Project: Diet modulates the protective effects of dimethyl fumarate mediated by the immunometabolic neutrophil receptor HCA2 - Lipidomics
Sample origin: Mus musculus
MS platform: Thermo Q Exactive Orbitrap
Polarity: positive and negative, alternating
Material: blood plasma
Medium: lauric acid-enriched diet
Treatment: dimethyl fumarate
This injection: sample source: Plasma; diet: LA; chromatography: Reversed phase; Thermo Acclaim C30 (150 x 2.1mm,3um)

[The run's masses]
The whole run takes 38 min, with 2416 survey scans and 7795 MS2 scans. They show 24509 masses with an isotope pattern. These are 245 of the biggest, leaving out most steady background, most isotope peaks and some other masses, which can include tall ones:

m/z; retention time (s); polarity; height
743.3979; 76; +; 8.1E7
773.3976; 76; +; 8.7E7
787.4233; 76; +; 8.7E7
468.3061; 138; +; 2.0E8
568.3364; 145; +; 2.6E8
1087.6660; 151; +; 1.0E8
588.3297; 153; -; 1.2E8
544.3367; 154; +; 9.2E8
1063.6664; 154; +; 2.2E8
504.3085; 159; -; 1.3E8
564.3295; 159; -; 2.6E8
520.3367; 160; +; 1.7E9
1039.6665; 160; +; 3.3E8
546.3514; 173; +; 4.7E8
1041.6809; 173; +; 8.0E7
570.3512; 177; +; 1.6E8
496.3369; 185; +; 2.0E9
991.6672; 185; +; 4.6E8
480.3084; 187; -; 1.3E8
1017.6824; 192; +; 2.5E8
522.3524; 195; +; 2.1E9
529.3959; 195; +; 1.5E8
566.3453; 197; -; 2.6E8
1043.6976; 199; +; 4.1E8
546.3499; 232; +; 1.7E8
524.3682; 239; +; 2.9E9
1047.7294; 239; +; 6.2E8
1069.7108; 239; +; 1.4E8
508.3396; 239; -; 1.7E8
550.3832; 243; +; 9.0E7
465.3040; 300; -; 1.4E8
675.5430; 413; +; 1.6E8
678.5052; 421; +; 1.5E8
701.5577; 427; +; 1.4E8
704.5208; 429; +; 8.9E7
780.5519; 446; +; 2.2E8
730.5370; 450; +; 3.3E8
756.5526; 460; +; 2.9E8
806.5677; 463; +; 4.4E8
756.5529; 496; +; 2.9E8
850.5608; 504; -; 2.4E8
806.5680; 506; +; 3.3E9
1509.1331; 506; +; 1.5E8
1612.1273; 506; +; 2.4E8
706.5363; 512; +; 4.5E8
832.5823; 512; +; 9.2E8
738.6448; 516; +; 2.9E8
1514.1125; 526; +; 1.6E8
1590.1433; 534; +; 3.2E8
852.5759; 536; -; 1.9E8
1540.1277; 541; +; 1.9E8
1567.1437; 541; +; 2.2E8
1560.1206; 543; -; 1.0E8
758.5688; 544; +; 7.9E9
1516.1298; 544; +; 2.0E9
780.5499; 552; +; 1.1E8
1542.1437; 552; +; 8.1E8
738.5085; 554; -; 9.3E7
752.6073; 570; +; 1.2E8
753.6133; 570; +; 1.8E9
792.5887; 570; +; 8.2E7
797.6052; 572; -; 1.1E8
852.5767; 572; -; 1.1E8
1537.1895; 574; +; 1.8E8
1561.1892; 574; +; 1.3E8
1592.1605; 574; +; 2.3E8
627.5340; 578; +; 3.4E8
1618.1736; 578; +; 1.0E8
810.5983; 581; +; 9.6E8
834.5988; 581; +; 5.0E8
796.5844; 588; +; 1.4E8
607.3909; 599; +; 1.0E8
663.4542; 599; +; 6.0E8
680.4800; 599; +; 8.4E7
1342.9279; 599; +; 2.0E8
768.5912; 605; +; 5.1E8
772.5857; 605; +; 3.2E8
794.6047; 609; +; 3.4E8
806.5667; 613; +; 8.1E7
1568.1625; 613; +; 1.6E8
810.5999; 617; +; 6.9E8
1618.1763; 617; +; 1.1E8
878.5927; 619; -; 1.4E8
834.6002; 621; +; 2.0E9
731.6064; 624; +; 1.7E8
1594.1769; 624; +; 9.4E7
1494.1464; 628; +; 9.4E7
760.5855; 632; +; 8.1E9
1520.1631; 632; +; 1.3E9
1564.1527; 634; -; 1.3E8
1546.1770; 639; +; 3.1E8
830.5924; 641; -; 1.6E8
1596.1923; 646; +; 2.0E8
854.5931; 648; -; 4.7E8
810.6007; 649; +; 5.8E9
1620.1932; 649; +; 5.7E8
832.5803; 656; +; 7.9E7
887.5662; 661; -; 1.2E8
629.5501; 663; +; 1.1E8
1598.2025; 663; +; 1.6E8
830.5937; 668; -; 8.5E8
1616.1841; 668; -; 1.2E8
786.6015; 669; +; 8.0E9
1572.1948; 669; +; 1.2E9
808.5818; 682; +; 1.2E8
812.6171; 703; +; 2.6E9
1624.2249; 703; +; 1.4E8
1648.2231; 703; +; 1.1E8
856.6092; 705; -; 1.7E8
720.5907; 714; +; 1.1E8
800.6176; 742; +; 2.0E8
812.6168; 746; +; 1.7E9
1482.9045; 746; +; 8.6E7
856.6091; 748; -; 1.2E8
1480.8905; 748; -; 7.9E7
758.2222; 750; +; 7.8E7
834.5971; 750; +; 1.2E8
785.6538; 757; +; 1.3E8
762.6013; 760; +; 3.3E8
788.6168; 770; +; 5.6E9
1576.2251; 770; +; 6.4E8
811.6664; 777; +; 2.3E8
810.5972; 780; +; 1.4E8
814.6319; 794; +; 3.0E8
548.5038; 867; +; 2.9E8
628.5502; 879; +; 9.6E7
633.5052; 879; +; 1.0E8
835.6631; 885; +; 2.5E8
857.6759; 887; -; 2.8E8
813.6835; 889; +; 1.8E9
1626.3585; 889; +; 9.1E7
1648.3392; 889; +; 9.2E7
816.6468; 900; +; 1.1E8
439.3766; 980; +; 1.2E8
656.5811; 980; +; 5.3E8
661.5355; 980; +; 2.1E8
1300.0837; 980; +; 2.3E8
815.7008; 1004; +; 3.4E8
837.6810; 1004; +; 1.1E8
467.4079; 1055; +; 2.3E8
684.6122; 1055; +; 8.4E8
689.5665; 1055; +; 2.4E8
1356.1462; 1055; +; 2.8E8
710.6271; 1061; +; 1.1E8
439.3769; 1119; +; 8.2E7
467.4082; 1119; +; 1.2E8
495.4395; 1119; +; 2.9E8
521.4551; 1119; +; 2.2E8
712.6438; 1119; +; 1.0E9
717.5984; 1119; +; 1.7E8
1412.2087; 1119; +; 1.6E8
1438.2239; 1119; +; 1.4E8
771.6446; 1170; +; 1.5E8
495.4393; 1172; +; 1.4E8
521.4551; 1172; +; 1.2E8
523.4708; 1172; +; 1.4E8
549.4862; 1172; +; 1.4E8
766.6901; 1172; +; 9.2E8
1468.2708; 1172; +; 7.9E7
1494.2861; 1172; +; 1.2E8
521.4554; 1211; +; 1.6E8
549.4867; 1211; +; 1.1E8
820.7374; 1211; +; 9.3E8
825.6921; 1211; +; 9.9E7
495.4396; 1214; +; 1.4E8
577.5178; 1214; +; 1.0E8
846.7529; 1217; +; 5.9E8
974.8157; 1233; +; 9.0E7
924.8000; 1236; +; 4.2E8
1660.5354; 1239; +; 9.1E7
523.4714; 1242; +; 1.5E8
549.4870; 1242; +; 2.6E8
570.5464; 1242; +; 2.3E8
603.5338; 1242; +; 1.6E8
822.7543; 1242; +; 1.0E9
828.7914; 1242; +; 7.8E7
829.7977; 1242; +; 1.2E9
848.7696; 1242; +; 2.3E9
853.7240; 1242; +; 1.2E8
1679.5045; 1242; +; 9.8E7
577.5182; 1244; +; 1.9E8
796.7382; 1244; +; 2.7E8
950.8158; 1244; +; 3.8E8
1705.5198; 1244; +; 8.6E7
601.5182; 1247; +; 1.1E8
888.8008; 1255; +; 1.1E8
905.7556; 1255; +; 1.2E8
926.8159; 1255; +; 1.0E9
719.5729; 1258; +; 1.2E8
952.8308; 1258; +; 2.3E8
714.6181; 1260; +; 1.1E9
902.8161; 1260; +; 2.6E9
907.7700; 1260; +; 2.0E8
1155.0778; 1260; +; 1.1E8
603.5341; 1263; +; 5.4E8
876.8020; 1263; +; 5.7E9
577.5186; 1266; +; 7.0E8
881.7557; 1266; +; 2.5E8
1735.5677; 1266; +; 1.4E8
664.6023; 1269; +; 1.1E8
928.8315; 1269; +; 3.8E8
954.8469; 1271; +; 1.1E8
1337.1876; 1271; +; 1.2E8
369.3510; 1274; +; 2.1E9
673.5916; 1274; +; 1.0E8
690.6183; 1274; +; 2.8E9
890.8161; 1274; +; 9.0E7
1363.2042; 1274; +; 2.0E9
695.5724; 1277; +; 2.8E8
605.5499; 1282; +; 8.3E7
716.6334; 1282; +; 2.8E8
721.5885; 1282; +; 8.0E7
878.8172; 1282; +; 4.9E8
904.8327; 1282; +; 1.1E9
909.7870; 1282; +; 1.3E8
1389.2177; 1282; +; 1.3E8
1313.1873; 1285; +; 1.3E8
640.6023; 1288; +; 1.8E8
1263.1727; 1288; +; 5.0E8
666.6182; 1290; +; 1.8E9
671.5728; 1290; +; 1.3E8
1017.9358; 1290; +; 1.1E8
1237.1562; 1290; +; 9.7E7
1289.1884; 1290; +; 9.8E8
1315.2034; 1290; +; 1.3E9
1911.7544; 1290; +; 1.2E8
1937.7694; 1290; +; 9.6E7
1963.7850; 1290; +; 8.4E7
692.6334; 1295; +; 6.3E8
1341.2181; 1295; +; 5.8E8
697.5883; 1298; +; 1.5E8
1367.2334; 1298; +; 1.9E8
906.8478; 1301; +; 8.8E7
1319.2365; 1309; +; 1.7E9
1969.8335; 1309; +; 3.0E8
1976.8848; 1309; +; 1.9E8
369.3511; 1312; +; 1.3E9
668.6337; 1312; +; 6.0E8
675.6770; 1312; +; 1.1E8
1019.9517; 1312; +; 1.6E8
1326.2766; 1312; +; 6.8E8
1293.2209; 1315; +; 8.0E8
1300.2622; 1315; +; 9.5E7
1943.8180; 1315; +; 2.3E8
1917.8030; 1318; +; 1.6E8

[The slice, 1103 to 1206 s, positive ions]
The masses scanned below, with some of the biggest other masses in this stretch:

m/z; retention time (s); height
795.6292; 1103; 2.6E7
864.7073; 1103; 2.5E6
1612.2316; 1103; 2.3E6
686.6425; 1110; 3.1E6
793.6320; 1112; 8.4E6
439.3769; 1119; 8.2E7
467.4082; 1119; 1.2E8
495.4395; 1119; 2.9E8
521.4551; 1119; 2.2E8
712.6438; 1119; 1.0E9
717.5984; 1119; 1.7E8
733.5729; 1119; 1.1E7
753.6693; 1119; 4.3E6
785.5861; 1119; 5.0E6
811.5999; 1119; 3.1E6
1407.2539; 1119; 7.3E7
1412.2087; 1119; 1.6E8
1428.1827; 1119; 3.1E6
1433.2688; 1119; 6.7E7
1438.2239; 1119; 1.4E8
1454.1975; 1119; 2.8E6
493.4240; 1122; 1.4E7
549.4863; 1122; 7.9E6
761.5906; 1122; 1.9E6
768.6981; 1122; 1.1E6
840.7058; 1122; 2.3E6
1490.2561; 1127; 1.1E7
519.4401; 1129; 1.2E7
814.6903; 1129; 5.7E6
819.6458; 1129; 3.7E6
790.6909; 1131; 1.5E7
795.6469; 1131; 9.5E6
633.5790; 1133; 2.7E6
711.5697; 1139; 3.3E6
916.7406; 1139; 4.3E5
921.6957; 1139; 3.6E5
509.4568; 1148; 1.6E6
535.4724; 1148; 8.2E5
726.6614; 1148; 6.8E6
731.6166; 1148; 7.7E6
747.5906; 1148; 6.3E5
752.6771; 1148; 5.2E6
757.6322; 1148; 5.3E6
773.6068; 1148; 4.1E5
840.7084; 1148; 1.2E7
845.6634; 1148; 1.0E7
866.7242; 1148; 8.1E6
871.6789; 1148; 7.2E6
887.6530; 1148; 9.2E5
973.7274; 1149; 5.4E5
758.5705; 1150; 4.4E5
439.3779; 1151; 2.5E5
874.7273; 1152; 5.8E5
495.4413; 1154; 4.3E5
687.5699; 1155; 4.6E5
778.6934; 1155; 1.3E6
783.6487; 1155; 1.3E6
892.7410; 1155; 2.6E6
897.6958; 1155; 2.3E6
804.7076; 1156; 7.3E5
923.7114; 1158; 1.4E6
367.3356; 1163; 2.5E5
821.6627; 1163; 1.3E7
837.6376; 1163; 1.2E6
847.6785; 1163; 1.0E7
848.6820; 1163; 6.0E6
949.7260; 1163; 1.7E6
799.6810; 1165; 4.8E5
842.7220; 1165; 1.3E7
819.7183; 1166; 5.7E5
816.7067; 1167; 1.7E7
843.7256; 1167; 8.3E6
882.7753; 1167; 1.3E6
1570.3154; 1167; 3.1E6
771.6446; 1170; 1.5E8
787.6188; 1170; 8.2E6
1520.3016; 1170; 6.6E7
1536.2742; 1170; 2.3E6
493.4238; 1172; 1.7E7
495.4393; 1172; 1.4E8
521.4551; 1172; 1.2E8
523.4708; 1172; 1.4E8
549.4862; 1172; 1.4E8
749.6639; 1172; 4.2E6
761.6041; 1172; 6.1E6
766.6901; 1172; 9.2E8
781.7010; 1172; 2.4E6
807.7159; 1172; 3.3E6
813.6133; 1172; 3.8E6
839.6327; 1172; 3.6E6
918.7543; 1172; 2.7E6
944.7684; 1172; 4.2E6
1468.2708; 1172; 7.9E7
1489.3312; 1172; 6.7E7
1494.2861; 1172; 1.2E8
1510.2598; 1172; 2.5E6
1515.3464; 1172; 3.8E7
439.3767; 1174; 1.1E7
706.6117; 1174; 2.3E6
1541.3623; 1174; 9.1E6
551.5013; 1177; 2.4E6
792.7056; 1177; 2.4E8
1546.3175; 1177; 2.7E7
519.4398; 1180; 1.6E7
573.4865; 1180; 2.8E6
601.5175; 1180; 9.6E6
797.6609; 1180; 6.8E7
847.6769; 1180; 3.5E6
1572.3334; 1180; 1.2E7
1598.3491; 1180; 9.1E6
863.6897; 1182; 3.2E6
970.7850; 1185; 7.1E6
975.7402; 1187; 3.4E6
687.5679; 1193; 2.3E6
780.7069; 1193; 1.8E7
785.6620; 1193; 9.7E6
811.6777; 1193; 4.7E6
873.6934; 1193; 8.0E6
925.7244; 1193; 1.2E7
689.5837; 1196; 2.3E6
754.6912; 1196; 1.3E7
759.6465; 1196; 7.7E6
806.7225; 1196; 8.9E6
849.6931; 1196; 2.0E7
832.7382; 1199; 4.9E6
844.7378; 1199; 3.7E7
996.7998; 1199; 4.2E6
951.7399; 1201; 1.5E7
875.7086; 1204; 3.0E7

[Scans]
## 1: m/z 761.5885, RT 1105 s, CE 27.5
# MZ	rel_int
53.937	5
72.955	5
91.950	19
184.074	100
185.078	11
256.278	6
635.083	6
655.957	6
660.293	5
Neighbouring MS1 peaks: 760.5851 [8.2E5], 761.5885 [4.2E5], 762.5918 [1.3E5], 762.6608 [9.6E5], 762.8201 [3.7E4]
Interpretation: Likely the lipid PC 34:1 (C42H82NO8P, [M+H]+). What was isolated is the M+1 isotope of that ion. Confidence 0.87.

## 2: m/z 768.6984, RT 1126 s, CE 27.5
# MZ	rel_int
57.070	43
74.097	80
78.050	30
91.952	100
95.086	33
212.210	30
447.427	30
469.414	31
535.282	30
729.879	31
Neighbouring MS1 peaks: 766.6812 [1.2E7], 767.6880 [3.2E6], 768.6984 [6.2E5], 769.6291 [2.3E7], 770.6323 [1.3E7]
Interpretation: Small ions: 95.086 C7H11+, 74.097 C4H12N+, 57.070 C4H9+.

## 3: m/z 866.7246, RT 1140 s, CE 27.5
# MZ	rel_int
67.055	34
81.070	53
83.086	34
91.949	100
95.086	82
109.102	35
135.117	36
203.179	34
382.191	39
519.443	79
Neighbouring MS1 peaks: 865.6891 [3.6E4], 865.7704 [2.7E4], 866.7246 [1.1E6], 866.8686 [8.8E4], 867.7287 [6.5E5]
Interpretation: Tentative composition C55H96NO6+. Confidence 0.72.
Annotated peaks: 519.443 = C33H59O4+; 203.179 = C15H23+; 135.117 = C10H15+; 109.102 = C8H13+; 95.086 = C7H11+; 83.086 = C6H11+; 81.070 = C6H9+; 67.055 = C5H7+

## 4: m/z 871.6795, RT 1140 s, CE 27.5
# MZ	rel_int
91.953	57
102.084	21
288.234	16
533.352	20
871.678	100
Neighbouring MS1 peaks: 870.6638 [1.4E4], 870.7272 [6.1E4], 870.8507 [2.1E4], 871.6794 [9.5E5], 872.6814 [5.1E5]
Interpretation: Appears at about the same time as scan 3, and together they fit one molecule, C55H92O6, as [M+NH4]+ there and [M+Na]+ here. The ion is then C55H92NaO6+.

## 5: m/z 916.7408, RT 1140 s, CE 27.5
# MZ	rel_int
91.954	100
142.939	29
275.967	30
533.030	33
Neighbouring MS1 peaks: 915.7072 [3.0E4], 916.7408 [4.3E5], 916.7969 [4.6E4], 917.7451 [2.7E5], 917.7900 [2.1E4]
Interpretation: Composition C59H98NO6+; not identified further. This scan alone may not settle the call. Much of the strong signal is not assigned to this ion.

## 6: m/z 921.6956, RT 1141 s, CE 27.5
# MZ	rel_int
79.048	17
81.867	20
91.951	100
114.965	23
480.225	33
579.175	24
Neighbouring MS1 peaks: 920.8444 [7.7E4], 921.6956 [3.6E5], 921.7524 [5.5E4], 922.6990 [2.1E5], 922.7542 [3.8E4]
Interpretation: Composition C59H94NaO6+; not identified further. Another ion of the same compound would help confirm this. Much of the strong signal is not assigned to this ion.

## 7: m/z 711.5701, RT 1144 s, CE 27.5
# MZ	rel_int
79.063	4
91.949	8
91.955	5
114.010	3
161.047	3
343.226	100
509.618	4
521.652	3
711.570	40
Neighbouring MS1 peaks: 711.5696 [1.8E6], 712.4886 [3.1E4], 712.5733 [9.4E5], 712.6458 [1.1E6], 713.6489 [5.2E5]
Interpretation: Likely the lipid CE 20:4;O (C47H76O3, [M+Na]+). Confidence 0.78.

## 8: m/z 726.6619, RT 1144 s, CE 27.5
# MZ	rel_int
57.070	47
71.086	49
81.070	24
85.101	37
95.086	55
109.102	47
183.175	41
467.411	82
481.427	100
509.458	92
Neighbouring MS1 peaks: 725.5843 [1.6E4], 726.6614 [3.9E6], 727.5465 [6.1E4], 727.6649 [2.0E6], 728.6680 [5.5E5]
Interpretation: triacylglycerol; TG 41:0; C44H84O6; [M+NH4]+.
Annotated peaks: 509.458 = C32H61O4+; 481.427 = C30H57O4+; 467.411 = C29H55O4+; 183.175 = C12H23O+; 109.102 = C8H13+; 95.086 = C7H11+; 85.101 = C6H13+; 81.070 = C6H9+; 71.086 = C5H11+; 57.070 = C4H9+

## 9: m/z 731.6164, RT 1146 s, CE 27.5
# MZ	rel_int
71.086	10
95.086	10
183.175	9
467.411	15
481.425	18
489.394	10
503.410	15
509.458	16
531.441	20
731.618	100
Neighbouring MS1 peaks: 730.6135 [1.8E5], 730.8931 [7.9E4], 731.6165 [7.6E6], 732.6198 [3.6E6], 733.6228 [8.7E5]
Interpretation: Elutes with scan 8, and together they fit one molecule, C44H84O6, as [M+NH4]+ there and [M+Na]+ here. The ion is then C44H84NaO6+.
Annotated peaks: 731.618 = C44H84NaO6+ precursor; 531.441 = C32H60NaO4+; 503.410 = C30H56NaO4+; 489.394 = C29H54NaO4+; 183.175 = C12H23O+; 95.086 = C7H11+; 71.086 = C5H11+

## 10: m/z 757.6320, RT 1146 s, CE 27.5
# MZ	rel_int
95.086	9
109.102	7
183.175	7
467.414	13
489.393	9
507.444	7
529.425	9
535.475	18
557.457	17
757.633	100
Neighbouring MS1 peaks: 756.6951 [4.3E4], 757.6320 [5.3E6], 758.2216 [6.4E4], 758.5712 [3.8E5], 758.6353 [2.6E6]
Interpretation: Ion C46H86NaO6+, likely [M+Na]+ of C46H86O6; structure open. Confidence 0.76. Likely class: Glycerolipids.
Annotated peaks: 757.633 = C46H86NaO6+ precursor; 557.457 = C34H62NaO4+; 529.425 = C32H58NaO4+; 467.414 = C29H55O4+; 183.175 = C12H23O+; 109.102 = C8H13+; 95.086 = C7H11+

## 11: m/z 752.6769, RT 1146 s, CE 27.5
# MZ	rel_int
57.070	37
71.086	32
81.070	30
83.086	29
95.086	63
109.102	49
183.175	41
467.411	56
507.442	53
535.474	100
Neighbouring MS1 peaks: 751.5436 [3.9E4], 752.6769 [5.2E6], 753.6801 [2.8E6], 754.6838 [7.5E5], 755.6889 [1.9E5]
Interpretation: Comes out with scan 10, and the two masses fit one molecule, C46H86O6, as [M+Na]+ there and [M+NH4]+ here. triacylglycerol; TG 43:1; C46H86O6; [M+NH4]+.
Annotated peaks: 535.474 = C34H63O4+; 507.442 = C32H59O4+; 467.411 = C29H55O4+; 183.175 = C12H23O+; 109.102 = C8H13+; 95.086 = C7H11+; 83.086 = C6H11+; 81.070 = C6H9+; 71.086 = C5H11+; 57.070 = C4H9+

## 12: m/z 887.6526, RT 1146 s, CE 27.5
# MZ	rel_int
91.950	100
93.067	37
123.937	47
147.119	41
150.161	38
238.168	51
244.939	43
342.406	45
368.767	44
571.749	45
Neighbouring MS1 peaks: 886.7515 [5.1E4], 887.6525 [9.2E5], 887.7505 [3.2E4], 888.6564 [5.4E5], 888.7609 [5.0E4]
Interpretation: Comes out with scan 3, and the two masses fit one molecule, C55H92O6, as [M+NH4]+ there and [M+K]+ here. That would make the ion C55H92KO6+.

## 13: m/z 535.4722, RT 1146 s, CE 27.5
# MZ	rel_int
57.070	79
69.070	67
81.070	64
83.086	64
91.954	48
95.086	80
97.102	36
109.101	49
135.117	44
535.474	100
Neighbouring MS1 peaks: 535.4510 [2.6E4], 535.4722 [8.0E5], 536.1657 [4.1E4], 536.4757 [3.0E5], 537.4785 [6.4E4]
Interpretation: Appears at about the same time as scan 11, whose fragments include this mass, so it may be a piece broken off in the ion source. From this scan alone: Ion C34H63O4+, likely [M+H-H2O]+ of C34H64O5; structure open. Confidence 0.75. Likely class: Glycerolipids.
Annotated peaks: 535.474 = C34H63O4+ precursor; 135.117 = C10H15+; 109.101 = C8H13+; 97.102 = C7H13+; 95.086 = C7H11+; 83.086 = C6H11+; 81.070 = C6H9+; 69.070 = C5H9+; 57.070 = C4H9+

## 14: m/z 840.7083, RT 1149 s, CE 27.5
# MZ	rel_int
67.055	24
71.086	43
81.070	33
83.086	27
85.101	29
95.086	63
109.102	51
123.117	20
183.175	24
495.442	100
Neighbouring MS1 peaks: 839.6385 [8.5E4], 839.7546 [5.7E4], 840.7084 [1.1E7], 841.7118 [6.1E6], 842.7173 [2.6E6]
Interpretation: [M+NH4]+ of TG 50:6, C53H90O6 (rule-based lipid annotation). Sum composition; the individual chains are not resolved.
Annotated peaks: 495.442 = C31H59O4+; 183.175 = C12H23O+; 123.117 = C9H15+; 109.102 = C8H13+; 95.086 = C7H11+; 85.101 = C6H13+; 83.086 = C6H11+; 81.070 = C6H9+; 71.086 = C5H11+; 67.055 = C5H7+

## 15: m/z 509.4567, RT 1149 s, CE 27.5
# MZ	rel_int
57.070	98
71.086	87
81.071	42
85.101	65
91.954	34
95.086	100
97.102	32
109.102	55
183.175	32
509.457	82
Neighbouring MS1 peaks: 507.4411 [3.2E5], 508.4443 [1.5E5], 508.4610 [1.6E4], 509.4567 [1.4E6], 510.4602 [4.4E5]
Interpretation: Appears at about the same time as scan 8, whose fragments include this mass, so it may be a piece formed before the scan. Going by this scan only: Composition C32H61O4+; not identified further. Confidence 0.99. Likely class: Glycerolipids. May be an in-source fragment.
Annotated peaks: 509.457 = C32H61O4+ precursor; 183.175 = C12H23O+; 109.102 = C8H13+; 97.102 = C7H13+; 95.086 = C7H11+; 85.101 = C6H13+; 81.071 = C6H9+; 71.086 = C5H11+; 57.070 = C4H9+

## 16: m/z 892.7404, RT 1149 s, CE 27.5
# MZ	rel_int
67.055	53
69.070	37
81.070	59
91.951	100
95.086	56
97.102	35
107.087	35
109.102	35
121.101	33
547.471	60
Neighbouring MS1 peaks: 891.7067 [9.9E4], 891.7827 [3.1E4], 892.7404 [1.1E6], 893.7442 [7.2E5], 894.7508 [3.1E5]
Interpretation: Composition C57H98NO6+; not identified further. Confidence 0.92.
Annotated peaks: 547.471 = C35H63O4+; 121.101 = C9H13+; 109.102 = C8H13+; 107.087 = C8H11+; 97.102 = C7H13+; 95.086 = C7H11+; 81.070 = C6H9+; 69.070 = C5H9+; 67.055 = C5H7+

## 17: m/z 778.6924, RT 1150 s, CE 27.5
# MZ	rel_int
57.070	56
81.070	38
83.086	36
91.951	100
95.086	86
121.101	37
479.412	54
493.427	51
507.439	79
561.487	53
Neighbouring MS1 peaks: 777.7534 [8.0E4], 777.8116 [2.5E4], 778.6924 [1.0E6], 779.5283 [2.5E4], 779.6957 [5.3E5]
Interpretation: Level 3: TG 45:2 | C48H88O6 | [M+NH4]+.
Annotated peaks: 561.487 = C36H65O4+; 507.439 = C32H59O4+; 493.427 = C31H57O4+; 479.412 = C30H55O4+; 121.101 = C9H13+; 95.086 = C7H11+; 83.086 = C6H11+; 81.070 = C6H9+; 57.070 = C4H9+

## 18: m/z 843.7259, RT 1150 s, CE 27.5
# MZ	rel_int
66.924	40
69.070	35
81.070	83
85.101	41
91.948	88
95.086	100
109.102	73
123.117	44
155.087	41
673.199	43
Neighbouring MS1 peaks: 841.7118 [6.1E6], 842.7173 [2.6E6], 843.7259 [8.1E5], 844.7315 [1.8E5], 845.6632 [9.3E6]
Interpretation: Tentative composition C53H96NO6+.

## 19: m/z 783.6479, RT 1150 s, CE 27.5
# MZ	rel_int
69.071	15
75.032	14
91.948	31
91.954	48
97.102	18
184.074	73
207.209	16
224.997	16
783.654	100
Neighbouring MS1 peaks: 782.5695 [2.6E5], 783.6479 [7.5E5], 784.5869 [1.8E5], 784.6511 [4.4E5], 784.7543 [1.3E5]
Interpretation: Appears at about the same time as scan 17, and together they fit one molecule, C48H88O6, as [M+NH4]+ there and [M+Na]+ here. Without that clue: Small ions: 97.102 C7H13+, 69.071 C5H9+.

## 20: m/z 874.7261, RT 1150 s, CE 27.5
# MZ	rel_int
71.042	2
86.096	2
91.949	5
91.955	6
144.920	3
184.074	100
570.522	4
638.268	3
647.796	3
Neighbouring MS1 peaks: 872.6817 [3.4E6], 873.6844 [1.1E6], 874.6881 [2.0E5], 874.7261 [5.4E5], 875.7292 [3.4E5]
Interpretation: phosphatidylcholine; PC 42:0; C50H100NO8P; [M+H]+. Sum composition; the individual chains are not resolved.
Annotated peaks: 184.074 = C5H15NO4P+

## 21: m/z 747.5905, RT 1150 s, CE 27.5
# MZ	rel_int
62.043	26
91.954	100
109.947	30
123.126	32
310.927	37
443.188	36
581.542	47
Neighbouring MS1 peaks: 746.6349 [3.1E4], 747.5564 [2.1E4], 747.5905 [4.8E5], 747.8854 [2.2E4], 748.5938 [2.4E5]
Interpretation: Elutes with scan 8, and together they fit one molecule, C44H84O6, as [M+NH4]+ there and [M+K]+ here. So this ion is probably C44H84KO6+.

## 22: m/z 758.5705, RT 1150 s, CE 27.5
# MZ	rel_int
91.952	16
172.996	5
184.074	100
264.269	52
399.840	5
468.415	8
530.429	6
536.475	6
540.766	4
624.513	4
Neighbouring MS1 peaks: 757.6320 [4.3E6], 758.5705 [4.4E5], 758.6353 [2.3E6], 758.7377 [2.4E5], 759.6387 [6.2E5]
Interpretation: Ion C42H81NO8P+, likely [M+H]+ of C42H80NO8P; structure open. Confidence 1.00. Likely class: Glycerophospholipids.
Annotated peaks: 624.513 = C37H71NO4P+ (loss of C5H10O4); 264.269 = C18H34N+; 184.074 = C5H15NO4P+

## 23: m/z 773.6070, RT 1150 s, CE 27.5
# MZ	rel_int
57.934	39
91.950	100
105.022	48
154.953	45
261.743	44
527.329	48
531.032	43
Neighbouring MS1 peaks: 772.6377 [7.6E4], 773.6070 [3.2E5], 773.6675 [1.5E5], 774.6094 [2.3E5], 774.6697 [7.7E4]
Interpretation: Appears at about the same time as scan 11, and the two masses fit one molecule, C46H86O6, as [M+NH4]+ there and [M+K]+ here. The ion is then C46H86KO6+.

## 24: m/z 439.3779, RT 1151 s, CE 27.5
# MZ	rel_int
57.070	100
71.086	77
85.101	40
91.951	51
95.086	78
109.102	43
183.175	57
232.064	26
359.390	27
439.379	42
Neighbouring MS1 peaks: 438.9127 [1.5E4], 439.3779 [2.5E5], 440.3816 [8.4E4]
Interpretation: Ion C27H51O4+, likely [M+H-H2O]+ of C27H52O5; structure open. Confidence 0.89. Likely class: Glycerolipids.
Annotated peaks: 439.379 = C27H51O4+ precursor; 183.175 = C12H23O+; 109.102 = C8H13+; 95.086 = C7H11+; 85.101 = C6H13+; 71.086 = C5H11+; 57.070 = C4H9+

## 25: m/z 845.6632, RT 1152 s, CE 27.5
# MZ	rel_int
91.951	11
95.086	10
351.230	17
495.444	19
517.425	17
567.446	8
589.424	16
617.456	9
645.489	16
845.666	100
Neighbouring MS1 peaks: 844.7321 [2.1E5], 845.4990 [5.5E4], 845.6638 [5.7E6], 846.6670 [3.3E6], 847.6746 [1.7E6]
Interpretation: Appears at about the same time as scan 14, and together they fit one molecule, C53H90O6, as [M+NH4]+ there and [M+Na]+ here. So this ion is probably C53H90NaO6+.
Annotated peaks: 845.666 = C53H90NaO6+ precursor; 645.489 = C41H66NaO4+; 617.456 = C39H62NaO4+; 589.424 = C37H58NaO4+; 567.446 = C37H59O4+; 95.086 = C7H11+

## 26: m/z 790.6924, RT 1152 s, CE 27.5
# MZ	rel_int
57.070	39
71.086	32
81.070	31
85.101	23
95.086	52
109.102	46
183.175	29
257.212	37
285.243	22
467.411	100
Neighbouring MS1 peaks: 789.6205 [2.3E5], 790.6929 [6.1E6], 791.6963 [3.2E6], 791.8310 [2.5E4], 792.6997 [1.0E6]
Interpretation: Ion C49H92NO6+, likely [M+NH4]+ of C49H88O6; structure open. Confidence 0.99. Likely class: Glycerolipids.
Annotated peaks: 467.411 = C29H55O4+; 285.243 = C17H33O3+; 257.212 = C15H29O3+; 183.175 = C12H23O+; 109.102 = C8H13+; 95.086 = C7H11+; 85.101 = C6H13+; 81.070 = C6H9+; 71.086 = C5H11+; 57.070 = C4H9+

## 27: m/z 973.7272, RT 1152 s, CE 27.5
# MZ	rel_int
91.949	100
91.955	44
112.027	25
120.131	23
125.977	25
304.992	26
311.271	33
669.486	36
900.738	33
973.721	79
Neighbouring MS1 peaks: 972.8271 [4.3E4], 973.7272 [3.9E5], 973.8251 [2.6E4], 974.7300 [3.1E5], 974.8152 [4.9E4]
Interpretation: Composition C63H98NaO6+; not identified further. This scan alone may not settle the call. Much of the strong signal is not assigned to this ion.

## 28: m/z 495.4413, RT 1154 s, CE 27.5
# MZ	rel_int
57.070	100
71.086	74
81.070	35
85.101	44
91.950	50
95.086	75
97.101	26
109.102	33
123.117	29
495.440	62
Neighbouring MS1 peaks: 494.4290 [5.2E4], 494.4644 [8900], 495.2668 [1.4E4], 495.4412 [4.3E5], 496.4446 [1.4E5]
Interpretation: Tentative composition C31H59O4+.
Annotated peaks: 495.440 = C31H59O4+ precursor; 123.117 = C9H15+; 109.102 = C8H13+; 97.101 = C7H13+; 95.086 = C7H11+; 85.101 = C6H13+; 81.070 = C6H9+; 71.086 = C5H11+; 57.070 = C4H9+

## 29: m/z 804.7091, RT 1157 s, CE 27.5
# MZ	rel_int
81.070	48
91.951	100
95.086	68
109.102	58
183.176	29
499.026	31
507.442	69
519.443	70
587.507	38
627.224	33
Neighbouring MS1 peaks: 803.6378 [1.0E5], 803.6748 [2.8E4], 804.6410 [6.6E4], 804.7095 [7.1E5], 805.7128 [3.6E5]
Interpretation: Tentative composition C50H94NO6+. Confidence 0.76. Likely class: Glycerolipids.
Annotated peaks: 587.507 = C38H67O4+; 519.443 = C33H59O4+; 507.442 = C32H59O4+; 183.176 = C12H23O+; 109.102 = C8H13+; 95.086 = C7H11+; 81.070 = C6H9+

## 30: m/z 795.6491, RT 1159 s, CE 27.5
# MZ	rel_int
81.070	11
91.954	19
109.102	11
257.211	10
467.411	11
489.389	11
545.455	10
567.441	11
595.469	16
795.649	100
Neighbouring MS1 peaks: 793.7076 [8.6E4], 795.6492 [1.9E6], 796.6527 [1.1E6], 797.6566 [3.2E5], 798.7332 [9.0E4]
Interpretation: Comes out with scan 26, and the two masses fit one molecule, C49H88O6, as [M+NH4]+ there and [M+Na]+ here. That would make the ion C49H88NaO6+.
Annotated peaks: 795.649 = C49H88NaO6+ precursor; 595.469 = C37H64NaO4+; 567.441 = C35H60NaO4+; 489.389 = C29H54NaO4+; 257.211 = C15H29O3+; 109.102 = C8H13+; 81.070 = C6H9+

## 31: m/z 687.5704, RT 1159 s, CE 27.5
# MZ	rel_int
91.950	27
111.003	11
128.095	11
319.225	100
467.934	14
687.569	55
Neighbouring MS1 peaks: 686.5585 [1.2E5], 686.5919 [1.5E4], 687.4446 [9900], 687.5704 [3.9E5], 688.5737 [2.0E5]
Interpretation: Likely the lipid CE 18:2;O (C45H76O3, [M+Na]+). This scan alone may not settle the call. Confidence 0.78.

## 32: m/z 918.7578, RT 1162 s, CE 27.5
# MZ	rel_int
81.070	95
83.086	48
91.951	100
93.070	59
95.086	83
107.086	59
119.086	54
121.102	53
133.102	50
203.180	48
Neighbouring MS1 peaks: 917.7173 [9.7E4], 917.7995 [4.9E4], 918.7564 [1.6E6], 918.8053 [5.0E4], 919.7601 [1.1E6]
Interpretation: Tentative composition C59H100NO6+. Confidence 0.77.
Annotated peaks: 203.180 = C15H23+; 133.102 = C10H13+; 121.102 = C9H13+; 119.086 = C9H11+; 107.086 = C8H11+; 95.086 = C7H11+; 93.070 = C7H9+; 83.086 = C6H11+; 81.070 = C6H9+

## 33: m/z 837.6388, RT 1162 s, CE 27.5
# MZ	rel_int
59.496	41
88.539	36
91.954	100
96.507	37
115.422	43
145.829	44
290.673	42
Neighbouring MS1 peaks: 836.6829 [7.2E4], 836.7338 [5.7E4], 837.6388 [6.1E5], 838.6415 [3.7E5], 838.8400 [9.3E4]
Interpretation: Tentative composition C51H90KO6+. Another ion of the same compound would help confirm this. Much of the strong signal is not assigned to this ion.

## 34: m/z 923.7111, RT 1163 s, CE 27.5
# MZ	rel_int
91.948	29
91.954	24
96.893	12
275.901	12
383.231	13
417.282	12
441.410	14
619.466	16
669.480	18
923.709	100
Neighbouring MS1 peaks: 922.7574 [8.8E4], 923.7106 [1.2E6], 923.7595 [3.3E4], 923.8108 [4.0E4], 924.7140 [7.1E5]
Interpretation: Tentative composition C59H96NaO6+. This scan alone may not settle the call.

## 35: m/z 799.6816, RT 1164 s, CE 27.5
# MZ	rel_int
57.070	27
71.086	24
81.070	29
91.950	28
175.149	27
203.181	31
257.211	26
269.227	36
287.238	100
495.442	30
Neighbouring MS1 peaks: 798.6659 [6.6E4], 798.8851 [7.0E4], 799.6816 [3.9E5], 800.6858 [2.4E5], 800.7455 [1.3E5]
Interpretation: Comes out with scan 33, and together they fit one molecule, C51H90O6, as [M+K]+ there and [M+H]+ here. That would make the ion C51H91O6+.
Annotated peaks: 495.442 = C31H59O4+; 287.238 = C20H31O+; 269.227 = C20H29+; 257.211 = C15H29O3+; 203.181 = C15H23+; 175.149 = C13H19+; 81.070 = C6H9+; 71.086 = C5H11+; 57.070 = C4H9+

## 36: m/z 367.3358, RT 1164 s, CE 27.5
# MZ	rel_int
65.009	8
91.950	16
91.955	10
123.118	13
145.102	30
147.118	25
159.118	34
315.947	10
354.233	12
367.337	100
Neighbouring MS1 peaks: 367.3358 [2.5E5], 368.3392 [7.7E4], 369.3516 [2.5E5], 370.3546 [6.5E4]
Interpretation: Tentative composition C27H43+. Confidence 0.57.
Annotated peaks: 367.337 = C27H43+ precursor; 159.118 = C12H15+; 147.118 = C11H15+; 145.102 = C11H13+; 123.118 = C9H15+
Candidates, with the chance of each: 7alpha-Hydroxycholesterol, CC(C)CCCC(C)C1CCC2C3C(O)C=C4CC(O)CCC4(C)C3CCC12C as [M+H-2H2O]+ (17%); Previtamin D3, CC1=C(C=CC2=CCCC3(C)C2CCC3C(C)CCCC(C)C)CC(O)CC1 as [M+H-H2O]+ (5%); 4beta-hydroxy-cholesterol (LMST01010014), CC(C)CCCC(C)C1CCC2C3CC=C4C(O)C(O)CCC4(C)C3CCC12C as [M+H-2H2O]+ (4%); 26-hydroxycholesterol, CC(CO)CCCC(C)C1CCC2C3CC=C4CC(O)CCC4(C)C3CCC12C as [M+H-2H2O]+ (3%); not listed (71%)

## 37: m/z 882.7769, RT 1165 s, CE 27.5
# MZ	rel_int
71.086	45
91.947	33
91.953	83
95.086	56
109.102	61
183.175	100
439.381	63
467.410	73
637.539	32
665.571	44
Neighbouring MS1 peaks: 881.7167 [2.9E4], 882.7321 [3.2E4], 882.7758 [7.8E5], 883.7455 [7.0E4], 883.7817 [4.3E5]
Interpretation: Ion C53H104NO8+, likely [M+NH4]+ of C53H100O8; structure open. Confidence 0.83.
Annotated peaks: 665.571 = C41H77O6+; 637.539 = C39H73O6+; 467.410 = C29H55O4+; 439.381 = C27H51O4+; 183.175 = C12H23O+; 109.102 = C8H13+; 95.086 = C7H11+; 71.086 = C5H11+
Candidates for C53H100O8 [M+NH4]+, with the chance of each: CCCCCCCCCCCC(=O)OCC(COC(=O)CCCCCCCCCCC)(COC(=O)CCCCCCCCCCC)COC(=O)CCCCCCCCCCC (27%); CCCCCCCCCC(C)C(=O)OCC(COC(=O)C(C)CCCCCCCCC)(COC(=O)C(C)CCCCCCCCC)COC(=O)C(C)CCCCCCCCC (6%); not listed (67%)

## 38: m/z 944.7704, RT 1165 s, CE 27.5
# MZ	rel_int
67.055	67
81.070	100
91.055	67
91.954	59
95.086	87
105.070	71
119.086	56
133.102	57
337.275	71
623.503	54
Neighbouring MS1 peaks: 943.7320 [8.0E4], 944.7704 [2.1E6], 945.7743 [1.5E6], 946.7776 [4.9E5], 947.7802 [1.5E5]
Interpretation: Tentative composition C61H102NO6+.
Annotated peaks: 623.503 = C41H67O4+; 337.275 = C21H37O3+; 133.102 = C10H13+; 119.086 = C9H11+; 105.070 = C8H9+; 95.086 = C7H11+; 91.055 = C7H7+; 81.070 = C6H9+; 67.055 = C5H7+

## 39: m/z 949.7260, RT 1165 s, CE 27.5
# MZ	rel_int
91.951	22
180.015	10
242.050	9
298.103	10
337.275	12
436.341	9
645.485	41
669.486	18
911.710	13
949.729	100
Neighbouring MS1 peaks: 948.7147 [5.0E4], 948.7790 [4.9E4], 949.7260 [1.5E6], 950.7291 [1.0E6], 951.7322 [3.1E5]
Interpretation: Tentative composition C61H98NaO6+.

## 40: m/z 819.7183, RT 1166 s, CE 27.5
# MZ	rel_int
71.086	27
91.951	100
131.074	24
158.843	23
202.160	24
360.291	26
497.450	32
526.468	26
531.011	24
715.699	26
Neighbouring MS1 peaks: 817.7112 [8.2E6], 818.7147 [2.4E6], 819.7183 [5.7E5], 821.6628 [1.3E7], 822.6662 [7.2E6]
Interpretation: Tentative composition C50H95N2O6+. Another ion of the same compound would help confirm this. Much of the strong signal is not assigned to this ion.

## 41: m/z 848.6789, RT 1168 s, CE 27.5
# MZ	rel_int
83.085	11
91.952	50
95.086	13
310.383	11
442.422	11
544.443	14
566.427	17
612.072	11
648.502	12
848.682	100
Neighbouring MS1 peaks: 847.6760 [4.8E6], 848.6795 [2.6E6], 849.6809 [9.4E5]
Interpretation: Composition C53H92NaO6+; not identified further. What was isolated is the M+1 isotope of that ion.

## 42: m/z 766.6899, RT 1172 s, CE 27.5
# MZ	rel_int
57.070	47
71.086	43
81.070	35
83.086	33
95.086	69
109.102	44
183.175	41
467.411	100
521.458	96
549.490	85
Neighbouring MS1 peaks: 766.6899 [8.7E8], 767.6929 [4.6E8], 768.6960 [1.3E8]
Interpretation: Lipid: TG 44:1 (C47H88O6, [M+NH4]+).
Annotated peaks: 549.490 = C35H65O4+; 521.458 = C33H61O4+; 467.411 = C29H55O4+; 183.175 = C12H23O+; 109.102 = C8H13+; 95.086 = C7H11+; 83.086 = C6H11+; 81.070 = C6H9+; 71.086 = C5H11+; 57.070 = C4H9+

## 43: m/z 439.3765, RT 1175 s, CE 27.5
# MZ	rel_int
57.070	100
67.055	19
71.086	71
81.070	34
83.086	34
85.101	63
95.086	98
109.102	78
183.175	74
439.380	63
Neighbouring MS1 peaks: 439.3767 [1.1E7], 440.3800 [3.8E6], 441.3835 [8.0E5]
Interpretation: Composition C27H51O4+; not identified further. Confidence 0.99. Likely class: Glycerolipids.
Annotated peaks: 439.380 = C27H51O4+ precursor; 183.175 = C12H23O+; 109.102 = C8H13+; 95.086 = C7H11+; 85.101 = C6H13+; 83.086 = C6H11+; 81.070 = C6H9+; 71.086 = C5H11+; 67.055 = C5H7+; 57.070 = C4H9+

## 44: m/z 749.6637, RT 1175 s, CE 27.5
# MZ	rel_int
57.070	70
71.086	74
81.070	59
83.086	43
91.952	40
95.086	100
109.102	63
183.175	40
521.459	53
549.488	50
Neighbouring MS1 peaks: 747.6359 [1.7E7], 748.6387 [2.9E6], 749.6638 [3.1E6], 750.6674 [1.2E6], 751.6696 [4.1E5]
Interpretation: Elutes with scan 42, and together they fit one molecule, C47H88O6, as [M+NH4]+ there and [M+H]+ here. The ion is then C47H89O6+.
Annotated peaks: 549.488 = C35H65O4+; 521.459 = C33H61O4+; 183.175 = C12H23O+; 109.102 = C8H13+; 95.086 = C7H11+; 83.086 = C6H11+; 81.070 = C6H9+; 71.086 = C5H11+; 57.070 = C4H9+

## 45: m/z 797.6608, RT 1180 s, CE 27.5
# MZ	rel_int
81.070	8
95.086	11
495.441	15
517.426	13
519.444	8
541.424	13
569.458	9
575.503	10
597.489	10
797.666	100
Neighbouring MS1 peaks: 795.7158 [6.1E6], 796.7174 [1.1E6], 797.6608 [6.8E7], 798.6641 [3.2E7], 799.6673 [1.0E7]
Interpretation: Ion C49H90NaO6+, likely [M+Na]+ of C49H90O6; structure open. Confidence 0.97. Likely class: Glycerolipids.
Annotated peaks: 797.666 = C49H90NaO6+ precursor; 597.489 = C37H66NaO4+; 569.458 = C35H62NaO4+; 541.424 = C33H58NaO4+; 95.086 = C7H11+; 81.070 = C6H9+

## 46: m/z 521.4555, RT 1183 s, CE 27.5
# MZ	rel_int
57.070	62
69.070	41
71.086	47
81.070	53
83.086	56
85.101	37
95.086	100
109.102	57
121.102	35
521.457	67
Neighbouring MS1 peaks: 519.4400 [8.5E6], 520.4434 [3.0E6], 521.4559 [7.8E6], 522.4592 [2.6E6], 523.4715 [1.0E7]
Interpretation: Ion C33H61O4+, likely [M+H-H2O]+ of C33H62O5; structure open. Confidence 0.97. Likely class: Glycerolipids.
Annotated peaks: 521.457 = C33H61O4+ precursor; 121.102 = C9H13+; 109.102 = C8H13+; 95.086 = C7H11+; 85.101 = C6H13+; 83.086 = C6H11+; 81.070 = C6H9+; 71.086 = C5H11+; 69.070 = C5H9+; 57.070 = C4H9+

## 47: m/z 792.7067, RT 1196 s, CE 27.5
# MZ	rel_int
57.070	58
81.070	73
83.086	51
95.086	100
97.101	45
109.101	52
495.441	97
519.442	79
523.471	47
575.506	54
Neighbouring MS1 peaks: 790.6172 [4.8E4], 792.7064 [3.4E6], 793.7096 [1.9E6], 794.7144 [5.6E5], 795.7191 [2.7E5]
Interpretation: This mass peaks at the same time as that of scan 45, and together they fit one molecule, C49H90O6, as [M+Na]+ there and [M+NH4]+ here. triacylglycerol; TG 46:2; C49H90O6; [M+NH4]+.
Annotated peaks: 575.506 = C37H67O4+; 523.471 = C33H63O4+; 519.442 = C33H59O4+; 495.441 = C31H59O4+; 109.101 = C8H13+; 97.101 = C7H13+; 95.086 = C7H11+; 83.086 = C6H11+; 81.070 = C6H9+; 57.070 = C4H9+

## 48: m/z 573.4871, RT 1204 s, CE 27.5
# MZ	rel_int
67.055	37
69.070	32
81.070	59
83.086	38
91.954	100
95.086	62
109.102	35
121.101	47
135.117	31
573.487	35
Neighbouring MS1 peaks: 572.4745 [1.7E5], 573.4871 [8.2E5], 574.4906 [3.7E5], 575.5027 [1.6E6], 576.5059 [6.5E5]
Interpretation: Small ions: 135.117 C10H15+, 121.101 C9H13+, 109.102 C8H13+, 95.086 C7H11+, 83.086 C6H11+, 81.070 C6H9+, 69.070 C5H9+, 67.055 C5H7+.

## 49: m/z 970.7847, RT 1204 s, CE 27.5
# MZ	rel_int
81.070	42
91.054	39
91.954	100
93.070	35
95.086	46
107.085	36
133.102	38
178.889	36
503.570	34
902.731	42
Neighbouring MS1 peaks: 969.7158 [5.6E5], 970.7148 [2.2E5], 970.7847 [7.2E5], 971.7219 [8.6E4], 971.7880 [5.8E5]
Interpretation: Tentative composition C63H104NO6+. Confidence 0.89. Likely class: Glycerolipids.
Annotated peaks: 902.731 = C58H96NO6+ (loss of C5H8); 133.102 = C10H13+; 107.085 = C8H11+; 95.086 = C7H11+; 93.070 = C7H9+; 91.054 = C7H7+; 81.070 = C6H9+

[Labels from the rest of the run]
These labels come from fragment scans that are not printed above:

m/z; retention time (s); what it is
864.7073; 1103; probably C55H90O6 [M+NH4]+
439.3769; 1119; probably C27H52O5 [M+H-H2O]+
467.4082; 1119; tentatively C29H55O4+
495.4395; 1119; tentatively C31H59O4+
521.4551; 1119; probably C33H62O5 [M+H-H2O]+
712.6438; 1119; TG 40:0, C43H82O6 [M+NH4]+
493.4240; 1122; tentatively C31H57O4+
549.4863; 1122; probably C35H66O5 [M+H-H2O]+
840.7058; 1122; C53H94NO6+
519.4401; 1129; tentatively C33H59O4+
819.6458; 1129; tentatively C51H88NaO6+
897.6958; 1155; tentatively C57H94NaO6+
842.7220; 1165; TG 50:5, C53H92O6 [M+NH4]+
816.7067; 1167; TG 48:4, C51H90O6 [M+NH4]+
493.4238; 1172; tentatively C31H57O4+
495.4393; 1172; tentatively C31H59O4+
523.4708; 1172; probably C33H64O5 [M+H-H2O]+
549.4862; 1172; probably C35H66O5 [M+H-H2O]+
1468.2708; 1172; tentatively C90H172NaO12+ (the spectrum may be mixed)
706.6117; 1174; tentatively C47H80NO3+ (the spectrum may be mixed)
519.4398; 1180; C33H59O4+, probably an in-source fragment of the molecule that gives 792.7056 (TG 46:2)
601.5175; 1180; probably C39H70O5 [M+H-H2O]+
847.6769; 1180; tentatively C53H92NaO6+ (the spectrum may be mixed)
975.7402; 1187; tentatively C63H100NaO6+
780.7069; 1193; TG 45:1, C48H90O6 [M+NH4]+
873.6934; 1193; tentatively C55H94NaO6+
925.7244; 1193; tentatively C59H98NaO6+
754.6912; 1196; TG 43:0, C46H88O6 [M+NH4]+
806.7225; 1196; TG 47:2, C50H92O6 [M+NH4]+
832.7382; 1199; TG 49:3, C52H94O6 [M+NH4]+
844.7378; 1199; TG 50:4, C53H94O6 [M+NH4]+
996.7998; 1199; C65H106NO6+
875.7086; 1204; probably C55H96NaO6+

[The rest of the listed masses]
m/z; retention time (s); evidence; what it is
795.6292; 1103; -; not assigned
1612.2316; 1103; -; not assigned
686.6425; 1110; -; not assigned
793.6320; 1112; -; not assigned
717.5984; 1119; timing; probably [M+Na]+ of the molecule that gives 712.6438 (TG 40:0)
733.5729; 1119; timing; probably [M+K]+ of the molecule that gives 712.6438 (TG 40:0)
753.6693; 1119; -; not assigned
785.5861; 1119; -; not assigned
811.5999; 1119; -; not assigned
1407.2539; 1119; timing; probably [2M+NH4]+ of the molecule that gives 712.6438 (TG 40:0)
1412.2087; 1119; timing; probably [2M+Na]+ of the molecule that gives 712.6438 (TG 40:0)
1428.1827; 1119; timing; probably [2M+K]+ of the molecule that gives 712.6438 (TG 40:0)
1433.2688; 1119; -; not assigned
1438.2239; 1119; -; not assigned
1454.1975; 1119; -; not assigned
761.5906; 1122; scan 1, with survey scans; probably an isotope peak of 759.5878
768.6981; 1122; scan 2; not assigned
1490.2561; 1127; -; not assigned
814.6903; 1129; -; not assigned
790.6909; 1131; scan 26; probably C49H88O6 [M+NH4]+
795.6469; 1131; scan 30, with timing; probably [M+Na]+ of the molecule that gives 790.6909 (C49H88O6)
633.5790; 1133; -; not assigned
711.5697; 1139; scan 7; likely CE 20:4;O, C47H76O3 [M+Na]+
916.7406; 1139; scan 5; probably C59H98NO6+ (the spectrum may be mixed)
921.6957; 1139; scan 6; probably C59H94NaO6+ (the spectrum may be mixed)
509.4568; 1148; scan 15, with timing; C32H61O4+, probably an in-source fragment of the molecule that gives 726.6614 (TG 41:0)
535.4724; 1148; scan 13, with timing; C34H63O4+, probably an in-source fragment of the molecule that gives 752.6771 (TG 43:1)
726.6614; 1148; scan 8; TG 41:0, C44H84O6 [M+NH4]+
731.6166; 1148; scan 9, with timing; probably [M+Na]+ of the molecule that gives 726.6614 (TG 41:0)
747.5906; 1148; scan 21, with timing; probably [M+K]+ of the molecule that gives 726.6614 (TG 41:0)
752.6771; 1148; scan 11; TG 43:1, C46H86O6 [M+NH4]+
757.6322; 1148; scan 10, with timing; probably [M+Na]+ of the molecule that gives 752.6771 (TG 43:1)
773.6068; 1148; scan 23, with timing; probably [M+K]+ of the molecule that gives 752.6771 (TG 43:1)
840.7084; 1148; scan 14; TG 50:6, C53H90O6 [M+NH4]+
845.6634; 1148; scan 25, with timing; probably [M+Na]+ of the molecule that gives 840.7084 (TG 50:6)
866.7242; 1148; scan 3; tentatively C55H96NO6+, which with 871.6789 and 887.6530 fits [M+NH4]+ of C55H92O6
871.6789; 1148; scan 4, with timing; probably [M+Na]+ of the molecule that gives 866.7242 (tentatively C55H92O6)
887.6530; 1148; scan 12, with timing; probably [M+K]+ of the molecule that gives 866.7242 (tentatively C55H92O6)
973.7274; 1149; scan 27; probably C63H98NaO6+ (the spectrum may be mixed)
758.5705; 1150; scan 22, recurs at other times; probably C42H80NO8P [M+H]+ (perhaps background, or a peak's tail)
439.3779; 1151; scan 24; probably C27H52O5 [M+H-H2O]+
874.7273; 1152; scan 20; PC 42:0, C50H100NO8P [M+H]+
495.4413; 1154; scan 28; tentatively C31H59O4+
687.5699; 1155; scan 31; likely CE 18:2;O, C45H76O3 [M+Na]+
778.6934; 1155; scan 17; TG 45:2, C48H88O6 [M+NH4]+
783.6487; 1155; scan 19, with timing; probably [M+Na]+ of the molecule that gives 778.6934 (TG 45:2)
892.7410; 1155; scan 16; C57H98NO6+
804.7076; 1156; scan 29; tentatively C50H94NO6+
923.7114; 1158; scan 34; tentatively C59H96NaO6+
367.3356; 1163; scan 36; tentatively C27H43+
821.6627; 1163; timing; probably [M+Na]+ of the molecule that gives 837.6376 (tentatively C51H90O6)
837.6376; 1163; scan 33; tentatively C51H90KO6+ (the spectrum may be mixed), which with 821.6627 fits [M+K]+ of C51H90O6
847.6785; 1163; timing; probably [M+Na]+ of the molecule that gives 842.7220 (TG 50:5)
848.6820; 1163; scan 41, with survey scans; probably an isotope peak of 847.6785
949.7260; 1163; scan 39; tentatively C61H98NaO6+
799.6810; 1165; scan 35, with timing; probably [M+H]+ of the molecule that gives 816.7067 (TG 48:4)
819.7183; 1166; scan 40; tentatively C50H95N2O6+ (the spectrum may be mixed)
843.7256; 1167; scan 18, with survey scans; probably an isotope peak of 842.7220
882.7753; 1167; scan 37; probably C53H100O8 [M+NH4]+
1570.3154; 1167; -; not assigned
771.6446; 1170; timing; probably [M+Na]+ of the molecule that gives 766.6901 (TG 44:1)
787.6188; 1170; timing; probably [M+K]+ of the molecule that gives 766.6901 (TG 44:1)
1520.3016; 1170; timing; probably [2M+Na]+ of the molecule that gives 766.6901 (TG 44:1)
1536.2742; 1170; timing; probably [2M+K]+ of the molecule that gives 766.6901 (TG 44:1)
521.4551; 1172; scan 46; probably C33H62O5 [M+H-H2O]+
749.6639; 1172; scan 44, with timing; probably [M+H]+ of the molecule that gives 766.6901 (TG 44:1)
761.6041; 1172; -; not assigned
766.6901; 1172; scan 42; TG 44:1, C47H88O6 [M+NH4]+
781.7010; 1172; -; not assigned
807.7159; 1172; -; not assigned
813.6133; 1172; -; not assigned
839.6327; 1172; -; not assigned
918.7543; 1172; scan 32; tentatively C59H100NO6+
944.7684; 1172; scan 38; tentatively C61H102NO6+
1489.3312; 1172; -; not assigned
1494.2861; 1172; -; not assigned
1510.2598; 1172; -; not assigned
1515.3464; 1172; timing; probably [2M+NH4]+ of the molecule that gives 766.6901 (TG 44:1)
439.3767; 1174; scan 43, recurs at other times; C27H51O4+ (perhaps background, or a peak's tail)
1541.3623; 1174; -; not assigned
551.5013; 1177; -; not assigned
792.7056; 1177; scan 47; TG 46:2, C49H90O6 [M+NH4]+
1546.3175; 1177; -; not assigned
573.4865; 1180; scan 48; not assigned
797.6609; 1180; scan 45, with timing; probably [M+Na]+ of the molecule that gives 792.7056 (TG 46:2)
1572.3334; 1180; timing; probably [2M+Na]+ of the molecule that gives 792.7056 (TG 46:2)
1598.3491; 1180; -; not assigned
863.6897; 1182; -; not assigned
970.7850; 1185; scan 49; tentatively C63H104NO6+
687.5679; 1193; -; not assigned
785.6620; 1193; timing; probably [M+Na]+ of the molecule that gives 780.7069 (TG 45:1)
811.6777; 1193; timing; probably [M+Na]+ of the molecule that gives 806.7225 (TG 47:2)
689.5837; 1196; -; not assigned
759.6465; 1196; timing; probably [M+Na]+ of the molecule that gives 754.6912 (TG 43:0)
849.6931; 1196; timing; probably [M+Na]+ of the molecule that gives 844.7378 (TG 50:4)
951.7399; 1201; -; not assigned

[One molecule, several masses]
- At 1119 s, 6 masses probably come from one molecule, TG 40:0 (C43H82O6): 712.6438 [M+NH4]+, 717.5984 [M+Na]+, 733.5729 [M+K]+, 1412.2087 [2M+Na]+, 1407.2539 [2M+NH4]+ and 1428.1827 [2M+K]+.
- At 1131 s, 2 masses probably come from one molecule, C49H88O6: 790.6909 [M+NH4]+ and 795.6469 [M+Na]+.
- At 1148 s, 2 masses probably come from one molecule, TG 50:6 (C53H90O6): 840.7084 [M+NH4]+ and 845.6634 [M+Na]+.
- At 1148 s, 4 masses probably come from one molecule, TG 41:0 (C44H84O6): 726.6614 [M+NH4]+, 731.6166 [M+Na]+, 747.5906 [M+K]+ and 509.4568 fragment.
- At 1148 s, 4 masses probably come from one molecule, TG 43:1 (C46H86O6): 752.6771 [M+NH4]+, 757.6322 [M+Na]+, 773.6068 [M+K]+ and 535.4724 fragment.
- At 1148 s, 3 masses probably come from one molecule, C55H92O6: 866.7242 [M+NH4]+, 871.6789 [M+Na]+ and 887.6530 [M+K]+.
- At 1155 s, 2 masses probably come from one molecule, TG 45:2 (C48H88O6): 778.6934 [M+NH4]+ and 783.6487 [M+Na]+.
- At 1163 s, 2 masses probably come from one molecule, C51H90O6: 837.6376 [M+K]+ and 821.6627 [M+Na]+.
- At 1165 s, 2 masses probably come from one molecule, TG 50:5 (C53H92O6): 842.7220 [M+NH4]+ and 847.6785 [M+Na]+.
- At 1167 s, 2 masses probably come from one molecule, TG 48:4 (C51H90O6): 816.7067 [M+NH4]+ and 799.6810 [M+H]+.
- At 1172 s, 7 masses probably come from one molecule, TG 44:1 (C47H88O6): 766.6901 [M+NH4]+, 749.6639 [M+H]+, 771.6446 [M+Na]+, 787.6188 [M+K]+, 1520.3016 [2M+Na]+, 1515.3464 [2M+NH4]+ and 1536.2742 [2M+K]+.
- At 1177 s, 4 masses probably come from one molecule, TG 46:2 (C49H90O6): 792.7056 [M+NH4]+, 797.6609 [M+Na]+, 1572.3334 [2M+Na]+ and 519.4398 fragment.
- At 1193 s, 2 masses probably come from one molecule, TG 45:1 (C48H90O6): 780.7069 [M+NH4]+ and 785.6620 [M+Na]+.
- At 1196 s, 2 masses probably come from one molecule, TG 43:0 (C46H88O6): 754.6912 [M+NH4]+ and 759.6465 [M+Na]+.
- At 1196 s, 2 masses probably come from one molecule, TG 47:2 (C50H92O6): 806.7225 [M+NH4]+ and 811.6777 [M+Na]+.
- At 1199 s, 2 masses probably come from one molecule, TG 50:4 (C53H94O6): 844.7378 [M+NH4]+ and 849.6931 [M+Na]+.